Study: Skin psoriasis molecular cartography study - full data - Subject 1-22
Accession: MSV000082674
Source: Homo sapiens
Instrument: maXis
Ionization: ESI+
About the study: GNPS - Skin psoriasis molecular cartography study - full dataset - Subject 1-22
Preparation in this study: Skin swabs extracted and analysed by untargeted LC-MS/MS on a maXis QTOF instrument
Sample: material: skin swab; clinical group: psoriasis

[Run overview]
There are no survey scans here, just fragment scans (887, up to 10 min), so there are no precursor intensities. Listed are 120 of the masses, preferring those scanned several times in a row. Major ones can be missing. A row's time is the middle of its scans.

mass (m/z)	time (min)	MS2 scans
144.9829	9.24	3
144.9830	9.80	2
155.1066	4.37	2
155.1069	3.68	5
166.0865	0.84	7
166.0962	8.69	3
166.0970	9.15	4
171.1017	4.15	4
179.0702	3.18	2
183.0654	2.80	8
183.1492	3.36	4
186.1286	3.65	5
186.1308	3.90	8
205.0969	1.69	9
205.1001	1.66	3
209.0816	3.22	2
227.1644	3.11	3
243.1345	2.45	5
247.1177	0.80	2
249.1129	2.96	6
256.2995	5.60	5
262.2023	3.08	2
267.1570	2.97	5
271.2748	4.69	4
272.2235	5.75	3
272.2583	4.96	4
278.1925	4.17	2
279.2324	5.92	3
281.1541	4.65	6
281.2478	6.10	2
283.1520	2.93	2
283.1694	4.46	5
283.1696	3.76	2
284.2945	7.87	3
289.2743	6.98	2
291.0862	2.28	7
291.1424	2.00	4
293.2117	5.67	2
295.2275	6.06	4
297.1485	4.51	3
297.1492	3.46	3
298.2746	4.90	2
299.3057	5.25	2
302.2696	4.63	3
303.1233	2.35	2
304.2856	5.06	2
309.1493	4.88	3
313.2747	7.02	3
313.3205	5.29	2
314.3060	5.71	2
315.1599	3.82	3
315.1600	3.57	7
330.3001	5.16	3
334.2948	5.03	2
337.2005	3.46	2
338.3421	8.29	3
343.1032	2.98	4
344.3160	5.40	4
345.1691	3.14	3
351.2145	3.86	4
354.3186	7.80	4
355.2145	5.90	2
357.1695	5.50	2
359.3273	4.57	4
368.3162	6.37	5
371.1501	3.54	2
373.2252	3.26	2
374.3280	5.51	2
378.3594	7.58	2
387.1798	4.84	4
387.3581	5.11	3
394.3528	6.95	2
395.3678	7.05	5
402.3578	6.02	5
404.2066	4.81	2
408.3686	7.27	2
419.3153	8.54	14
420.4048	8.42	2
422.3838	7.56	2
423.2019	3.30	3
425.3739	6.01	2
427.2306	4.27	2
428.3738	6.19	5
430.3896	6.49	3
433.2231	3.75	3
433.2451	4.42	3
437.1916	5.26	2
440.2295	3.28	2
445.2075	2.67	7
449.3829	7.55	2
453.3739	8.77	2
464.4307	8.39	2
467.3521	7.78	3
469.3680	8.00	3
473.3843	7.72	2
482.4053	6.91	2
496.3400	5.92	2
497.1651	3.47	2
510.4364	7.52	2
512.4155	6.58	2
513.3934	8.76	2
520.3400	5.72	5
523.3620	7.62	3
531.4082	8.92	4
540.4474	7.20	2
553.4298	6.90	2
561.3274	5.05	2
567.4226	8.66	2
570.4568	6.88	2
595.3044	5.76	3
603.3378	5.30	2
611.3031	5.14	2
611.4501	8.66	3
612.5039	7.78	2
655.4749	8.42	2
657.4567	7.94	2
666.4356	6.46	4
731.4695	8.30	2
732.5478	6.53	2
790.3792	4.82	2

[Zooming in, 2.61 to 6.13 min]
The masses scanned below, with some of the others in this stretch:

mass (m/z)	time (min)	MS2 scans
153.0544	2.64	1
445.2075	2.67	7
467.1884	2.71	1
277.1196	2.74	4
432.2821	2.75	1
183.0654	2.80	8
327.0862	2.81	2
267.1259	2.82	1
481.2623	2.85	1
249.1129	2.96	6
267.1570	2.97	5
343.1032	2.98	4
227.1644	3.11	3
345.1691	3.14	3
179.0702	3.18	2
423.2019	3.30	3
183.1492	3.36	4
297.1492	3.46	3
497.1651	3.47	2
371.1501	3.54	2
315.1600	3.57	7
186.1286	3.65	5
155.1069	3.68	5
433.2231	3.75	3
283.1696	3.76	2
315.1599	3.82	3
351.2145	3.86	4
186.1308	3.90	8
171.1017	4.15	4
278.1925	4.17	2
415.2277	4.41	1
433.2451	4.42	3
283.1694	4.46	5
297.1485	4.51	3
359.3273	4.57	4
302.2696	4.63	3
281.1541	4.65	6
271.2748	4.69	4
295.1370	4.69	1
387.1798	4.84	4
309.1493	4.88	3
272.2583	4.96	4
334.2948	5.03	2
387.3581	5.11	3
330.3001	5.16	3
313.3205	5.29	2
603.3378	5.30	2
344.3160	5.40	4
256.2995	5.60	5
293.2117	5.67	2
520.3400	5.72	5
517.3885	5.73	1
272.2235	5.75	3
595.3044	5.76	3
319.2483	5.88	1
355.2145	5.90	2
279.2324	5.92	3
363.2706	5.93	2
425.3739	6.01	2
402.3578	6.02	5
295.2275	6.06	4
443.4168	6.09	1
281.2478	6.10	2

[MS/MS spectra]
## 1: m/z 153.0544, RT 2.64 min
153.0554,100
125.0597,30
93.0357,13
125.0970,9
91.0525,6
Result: Likely formula C8H8O3 ([M+H]+, ion C8H9O3+). Confidence 0.89.
Possible structures for C8H8O3 [M+H]+ (probability): 5-methoxy-4-oxocyclohexa-1,5-diene-1-carbaldehyde, COC1=CC(C=O)=CCC1=O 19%; 3-Hydroxyphenylacetic acid, O=C(O)Cc1cccc(O)c1 8%; 5-methoxy-3-methylcyclohexa-3,5-diene-1,2-dione, COC1=CC(=O)C(=O)C(C)=C1 7%; not listed 66%
Peak formulas, by exact mass: 125.0597: C7H9O2+; 153.0554: C8H9O3+ precursor

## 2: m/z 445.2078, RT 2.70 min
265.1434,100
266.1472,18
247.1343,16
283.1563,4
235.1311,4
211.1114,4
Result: [M+H]+ of C21H32O10; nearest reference CC(C=CC1(O)C2(C)COC1(C)CC(OC1OC(CO)C(O)C(O)C1O)C2)=CC(=O)O, or a close isomer.
Peak formulas, by exact mass: 211.1114: C15H15O+; 235.1311: C14H19O3+; 247.1343: C15H19O3+; 265.1434: C15H21O4+

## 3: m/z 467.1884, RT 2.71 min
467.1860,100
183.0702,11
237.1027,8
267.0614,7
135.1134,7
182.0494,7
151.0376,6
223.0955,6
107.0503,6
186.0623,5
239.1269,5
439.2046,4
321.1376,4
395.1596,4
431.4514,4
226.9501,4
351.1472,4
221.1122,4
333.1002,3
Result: Appears at about the same time as scan 2, and the two masses fit one molecule, C21H32O10, as [M+H]+ there and [M+Na]+ here. The ion is then C21H32NaO10+.

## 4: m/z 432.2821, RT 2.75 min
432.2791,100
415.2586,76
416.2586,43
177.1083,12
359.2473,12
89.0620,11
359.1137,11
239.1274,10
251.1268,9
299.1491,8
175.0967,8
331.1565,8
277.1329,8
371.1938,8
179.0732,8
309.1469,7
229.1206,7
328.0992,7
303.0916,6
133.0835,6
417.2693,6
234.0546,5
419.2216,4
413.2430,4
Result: Best ion formula, uncertain: C18H42NO10+. This scan alone may not settle the call.

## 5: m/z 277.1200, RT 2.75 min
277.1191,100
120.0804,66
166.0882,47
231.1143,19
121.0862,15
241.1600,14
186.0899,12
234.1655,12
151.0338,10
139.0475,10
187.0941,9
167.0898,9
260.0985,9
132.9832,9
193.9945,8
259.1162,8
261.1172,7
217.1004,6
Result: Ion formula C14H17N2O4+; adduct and structure open. This scan alone may not settle the call.

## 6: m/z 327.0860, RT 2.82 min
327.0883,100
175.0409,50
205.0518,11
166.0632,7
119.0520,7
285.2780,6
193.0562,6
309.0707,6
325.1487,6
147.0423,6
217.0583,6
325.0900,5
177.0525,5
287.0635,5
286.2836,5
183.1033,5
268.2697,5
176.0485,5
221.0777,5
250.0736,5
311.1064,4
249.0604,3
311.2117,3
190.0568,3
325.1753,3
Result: Best ion formula, uncertain: C18H15O6+. This scan alone may not settle the call.

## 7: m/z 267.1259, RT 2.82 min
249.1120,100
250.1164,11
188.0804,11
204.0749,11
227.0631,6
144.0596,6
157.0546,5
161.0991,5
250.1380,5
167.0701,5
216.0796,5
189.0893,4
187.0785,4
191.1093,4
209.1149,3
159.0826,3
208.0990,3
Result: Ranked ion formulas (unconfirmed): C15H15N4O+, score 0.10. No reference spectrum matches.

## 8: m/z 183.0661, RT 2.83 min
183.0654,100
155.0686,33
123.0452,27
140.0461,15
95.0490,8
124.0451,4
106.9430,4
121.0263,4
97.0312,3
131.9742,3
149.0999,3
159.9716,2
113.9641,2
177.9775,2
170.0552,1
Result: Ion formula C9H11O4+; adduct and structure open.

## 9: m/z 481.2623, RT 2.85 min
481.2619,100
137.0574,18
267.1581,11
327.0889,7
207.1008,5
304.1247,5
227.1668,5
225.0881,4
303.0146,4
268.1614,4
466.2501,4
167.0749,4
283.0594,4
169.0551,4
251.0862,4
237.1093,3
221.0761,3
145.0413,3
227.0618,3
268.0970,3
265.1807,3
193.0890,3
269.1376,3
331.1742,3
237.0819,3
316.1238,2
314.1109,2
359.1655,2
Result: Ion formula C20H42NaO11+; adduct and structure open. Another ion of the same compound would help confirm this.

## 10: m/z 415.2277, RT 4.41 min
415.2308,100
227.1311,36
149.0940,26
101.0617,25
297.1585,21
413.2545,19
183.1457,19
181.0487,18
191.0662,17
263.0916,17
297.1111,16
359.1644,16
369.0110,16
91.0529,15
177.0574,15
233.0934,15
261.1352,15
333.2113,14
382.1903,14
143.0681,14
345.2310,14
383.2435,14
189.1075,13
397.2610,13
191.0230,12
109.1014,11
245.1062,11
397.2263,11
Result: Mass differences fit C4H8 to 359.1644. Fragments with one fitting formula: 109.1014 C8H13+. No formula scored well. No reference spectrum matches.

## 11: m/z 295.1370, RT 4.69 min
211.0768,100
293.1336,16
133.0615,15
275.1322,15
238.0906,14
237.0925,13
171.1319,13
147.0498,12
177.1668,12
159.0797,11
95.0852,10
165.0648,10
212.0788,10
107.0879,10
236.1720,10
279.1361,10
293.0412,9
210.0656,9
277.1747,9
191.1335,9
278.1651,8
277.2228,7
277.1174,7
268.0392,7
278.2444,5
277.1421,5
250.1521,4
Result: Mass differences fit HF to 275.1322. Fragments with one fitting formula: 95.0852 C7H11+. No formula scored well. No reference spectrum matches.

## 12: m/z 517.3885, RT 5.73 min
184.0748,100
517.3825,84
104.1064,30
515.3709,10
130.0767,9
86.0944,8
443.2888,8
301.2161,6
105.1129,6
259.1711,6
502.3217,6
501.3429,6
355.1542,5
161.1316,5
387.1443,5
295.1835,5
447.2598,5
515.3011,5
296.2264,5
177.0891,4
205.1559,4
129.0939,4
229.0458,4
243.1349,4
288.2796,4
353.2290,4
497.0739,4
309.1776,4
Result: Fragments with one fitting formula: 105.1129 C3H13N4+, 104.1064 C5H14NO+. Possible markers: 104.1064 (choline). No formula scored well. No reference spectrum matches.

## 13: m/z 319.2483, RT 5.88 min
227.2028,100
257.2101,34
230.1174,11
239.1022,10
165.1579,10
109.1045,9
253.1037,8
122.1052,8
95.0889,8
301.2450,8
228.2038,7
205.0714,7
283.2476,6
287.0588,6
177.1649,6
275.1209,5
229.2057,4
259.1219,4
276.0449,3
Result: Best ion formula, uncertain: C17H35O5+. This scan alone may not settle the call.

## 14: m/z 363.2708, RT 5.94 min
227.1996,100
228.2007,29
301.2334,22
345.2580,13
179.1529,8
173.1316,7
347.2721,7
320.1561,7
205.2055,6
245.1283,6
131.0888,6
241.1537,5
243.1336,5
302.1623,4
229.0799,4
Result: Best ion formula, uncertain: C19H39O6+. This scan alone may not settle the call. Confidence 0.72.
Possible structures for C19H38O6 [M+H]+ (probability): 2-[2-hydroxy-3-(2-hydroxyethoxy)propoxy]ethyl dodecanoate, CCCCCCCCCCCC(=O)OCCOCC(O)COCCO 15%; 2,3-bis(2-hydroxyethoxy)propyl dodecanoate, CCCCCCCCCCCC(=O)OCC(COCCO)OCCO 5%; not listed 80%
Peak formulas, by exact mass: 173.1316: C13H17+; 227.1996: C14H27O2+

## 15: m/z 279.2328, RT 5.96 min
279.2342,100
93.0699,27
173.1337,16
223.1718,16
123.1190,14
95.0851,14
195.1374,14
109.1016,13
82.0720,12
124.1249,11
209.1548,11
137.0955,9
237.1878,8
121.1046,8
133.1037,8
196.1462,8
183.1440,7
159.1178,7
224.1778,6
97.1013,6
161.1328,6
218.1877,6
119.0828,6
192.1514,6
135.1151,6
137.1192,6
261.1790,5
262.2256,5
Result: Mass differences fit C4H8 to 223.1718. Fragments with one fitting formula: 161.1328 C12H17+, 109.1016 C8H13+, 97.1013 C7H13+, 95.0851 C7H11+, 93.0699 C7H9+. No formula scored well. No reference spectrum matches.

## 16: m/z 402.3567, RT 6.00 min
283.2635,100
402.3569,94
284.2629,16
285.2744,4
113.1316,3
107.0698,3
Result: Ion formula C23H48NO4+; adduct and structure open. This scan alone may not settle the call. Confidence 0.92.
Peak formulas, by exact mass: 283.2635: C18H35O2+; 402.3569: C23H48NO4+ precursor

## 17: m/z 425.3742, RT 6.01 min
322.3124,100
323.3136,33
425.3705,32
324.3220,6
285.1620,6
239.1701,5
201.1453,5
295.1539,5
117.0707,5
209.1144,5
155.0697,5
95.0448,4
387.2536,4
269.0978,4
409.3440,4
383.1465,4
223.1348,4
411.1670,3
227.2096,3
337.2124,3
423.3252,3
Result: Tentatively CCCCCCCCC=CCCCCCCCC(=O)NCCC[N+](C)(C)CC(=O)[O-] or a related isomer (C25H48N2O3, [M+H]+). Confidence 0.66.
Peak formulas, by exact mass: 117.0707: C9H9+; 155.0697: C8H11O3+; 322.3124: C21H40NO+; 409.3440: C24H45N2O3+; 425.3705: C25H49N2O3+ precursor

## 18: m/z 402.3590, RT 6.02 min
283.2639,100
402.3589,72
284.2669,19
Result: Ion formula C23H48NO4+; adduct and structure open. This scan alone may not settle the call. Confidence 0.92.
Peak formulas, by exact mass: 283.2639: C18H35O2+; 402.3589: C23H48NO4+ precursor

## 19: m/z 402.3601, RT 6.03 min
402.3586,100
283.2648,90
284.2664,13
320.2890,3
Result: Best ion formula, uncertain: C23H48NO4+. This scan alone may not settle the call. Confidence 0.87.
Peak formulas, by exact mass: 283.2648: C18H35O2+; 402.3586: C23H48NO4+ precursor

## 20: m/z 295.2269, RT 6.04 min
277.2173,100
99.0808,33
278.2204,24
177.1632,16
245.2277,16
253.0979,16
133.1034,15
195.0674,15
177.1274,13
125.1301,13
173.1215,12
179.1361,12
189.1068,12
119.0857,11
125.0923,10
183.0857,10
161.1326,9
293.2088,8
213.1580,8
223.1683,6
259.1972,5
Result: Ion formula C18H31O3+; adduct and structure open. Confidence 0.99.
Peak formulas, by exact mass: 99.0808: C6H11O+; 119.0857: C9H11+; 161.1326: C12H17+; 177.1274: C12H17O+; 177.1632: C13H21+; 223.1683: C14H23O2+; 277.2173: C18H29O2+

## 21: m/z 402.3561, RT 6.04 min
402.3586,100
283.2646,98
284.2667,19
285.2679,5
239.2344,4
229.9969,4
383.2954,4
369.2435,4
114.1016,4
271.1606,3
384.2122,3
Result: Best ion formula, uncertain: C23H48NO4+. This scan alone may not settle the call. Confidence 0.87.
Peak formulas, by exact mass: 283.2646: C18H35O2+; 402.3586: C23H48NO4+ precursor

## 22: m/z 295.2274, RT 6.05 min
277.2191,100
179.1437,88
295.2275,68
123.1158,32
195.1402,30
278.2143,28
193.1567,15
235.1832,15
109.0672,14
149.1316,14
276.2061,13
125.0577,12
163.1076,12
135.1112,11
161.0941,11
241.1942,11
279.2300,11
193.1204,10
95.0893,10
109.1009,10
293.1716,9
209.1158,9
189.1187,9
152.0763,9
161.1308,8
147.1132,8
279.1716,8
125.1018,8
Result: Ion formula C18H31O3+; adduct and structure open.

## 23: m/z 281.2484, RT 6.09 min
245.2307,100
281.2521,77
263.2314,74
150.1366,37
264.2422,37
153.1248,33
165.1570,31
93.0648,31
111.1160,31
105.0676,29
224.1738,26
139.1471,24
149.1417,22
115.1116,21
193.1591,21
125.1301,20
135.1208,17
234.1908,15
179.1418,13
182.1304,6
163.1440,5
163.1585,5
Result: Fragments with one fitting formula: 139.1471 C10H19+, 111.1160 C8H15+. No formula scored well. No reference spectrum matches.

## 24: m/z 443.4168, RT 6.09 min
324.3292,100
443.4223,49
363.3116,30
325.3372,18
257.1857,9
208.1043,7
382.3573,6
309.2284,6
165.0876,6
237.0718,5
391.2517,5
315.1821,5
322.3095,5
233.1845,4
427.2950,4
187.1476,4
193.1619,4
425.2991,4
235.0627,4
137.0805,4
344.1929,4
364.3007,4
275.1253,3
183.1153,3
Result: Best ion formula, uncertain: C26H55N2O3+. This scan alone may not settle the call.

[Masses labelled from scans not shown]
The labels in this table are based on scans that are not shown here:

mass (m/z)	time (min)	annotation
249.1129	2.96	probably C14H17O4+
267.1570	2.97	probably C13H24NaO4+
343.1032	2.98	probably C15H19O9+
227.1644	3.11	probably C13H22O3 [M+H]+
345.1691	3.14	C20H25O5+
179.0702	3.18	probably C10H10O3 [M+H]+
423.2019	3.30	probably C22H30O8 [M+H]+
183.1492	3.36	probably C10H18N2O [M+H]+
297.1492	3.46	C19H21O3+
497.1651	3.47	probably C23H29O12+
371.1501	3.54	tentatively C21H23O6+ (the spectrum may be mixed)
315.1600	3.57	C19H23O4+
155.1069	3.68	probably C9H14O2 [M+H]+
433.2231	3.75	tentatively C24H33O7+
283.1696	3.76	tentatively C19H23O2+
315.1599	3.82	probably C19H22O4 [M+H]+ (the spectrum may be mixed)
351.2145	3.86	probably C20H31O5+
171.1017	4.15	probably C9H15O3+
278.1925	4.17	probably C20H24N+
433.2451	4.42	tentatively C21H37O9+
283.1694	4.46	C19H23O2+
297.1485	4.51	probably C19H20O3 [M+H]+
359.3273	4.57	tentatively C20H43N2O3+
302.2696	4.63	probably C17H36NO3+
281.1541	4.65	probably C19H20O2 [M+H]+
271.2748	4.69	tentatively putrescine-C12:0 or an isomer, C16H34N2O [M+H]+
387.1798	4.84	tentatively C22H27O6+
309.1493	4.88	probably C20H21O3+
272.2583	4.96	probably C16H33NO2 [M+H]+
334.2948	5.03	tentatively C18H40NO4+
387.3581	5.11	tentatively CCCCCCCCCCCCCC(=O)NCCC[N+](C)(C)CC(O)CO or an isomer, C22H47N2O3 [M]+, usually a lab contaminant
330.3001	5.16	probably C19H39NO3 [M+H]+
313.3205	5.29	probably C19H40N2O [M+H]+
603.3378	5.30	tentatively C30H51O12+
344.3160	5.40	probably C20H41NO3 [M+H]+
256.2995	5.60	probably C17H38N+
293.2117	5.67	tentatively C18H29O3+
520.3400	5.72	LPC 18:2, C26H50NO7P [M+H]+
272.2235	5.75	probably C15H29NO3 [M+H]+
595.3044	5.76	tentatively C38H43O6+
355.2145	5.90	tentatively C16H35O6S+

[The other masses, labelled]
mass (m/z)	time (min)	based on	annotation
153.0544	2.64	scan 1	probably C8H8O3 [M+H]+
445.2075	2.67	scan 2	tentatively CC(C=CC1(O)C2(C)COC1(C)CC(OC1OC(CO)C(O)C(O)C1O)C2)=CC(=O)O or an isomer, C21H32O10 [M+H]+
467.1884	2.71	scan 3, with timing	probably [M+Na]+ of the molecule that gives 445.2075 (C21H32O10)
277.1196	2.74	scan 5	probably C14H17N2O4+
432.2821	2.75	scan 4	tentatively C18H42NO10+
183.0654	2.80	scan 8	probably C9H11O4+
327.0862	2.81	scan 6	tentatively C18H15O6+
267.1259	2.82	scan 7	unknown
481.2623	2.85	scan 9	probably C20H42NaO11+
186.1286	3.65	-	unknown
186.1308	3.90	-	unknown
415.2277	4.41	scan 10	unknown
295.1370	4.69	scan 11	unknown
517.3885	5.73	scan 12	unknown
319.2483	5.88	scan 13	tentatively C17H35O5+
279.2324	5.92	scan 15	unknown
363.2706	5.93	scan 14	tentatively C19H39O6+
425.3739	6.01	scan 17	tentatively CCCCCCCCC=CCCCCCCCC(=O)NCCC[N+](C)(C)CC(=O)[O-] or an isomer, C25H48N2O3 [M+H]+, usually a lab contaminant
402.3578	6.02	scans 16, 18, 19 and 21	probably C23H48NO4+
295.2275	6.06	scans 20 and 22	C18H31O3+
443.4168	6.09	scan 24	tentatively C26H55N2O3+
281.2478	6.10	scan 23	unknown

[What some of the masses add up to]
- At 2.67 min, 2 masses probably come from one molecule, tentatively CC(C=CC1(O)C2(C)COC1(C)CC(OC1OC(CO)C(O)C(O)C1O)C2)=CC(=O)O or an isomer (C21H32O10): 445.2075 [M+H]+ and 467.1884 [M+Na]+.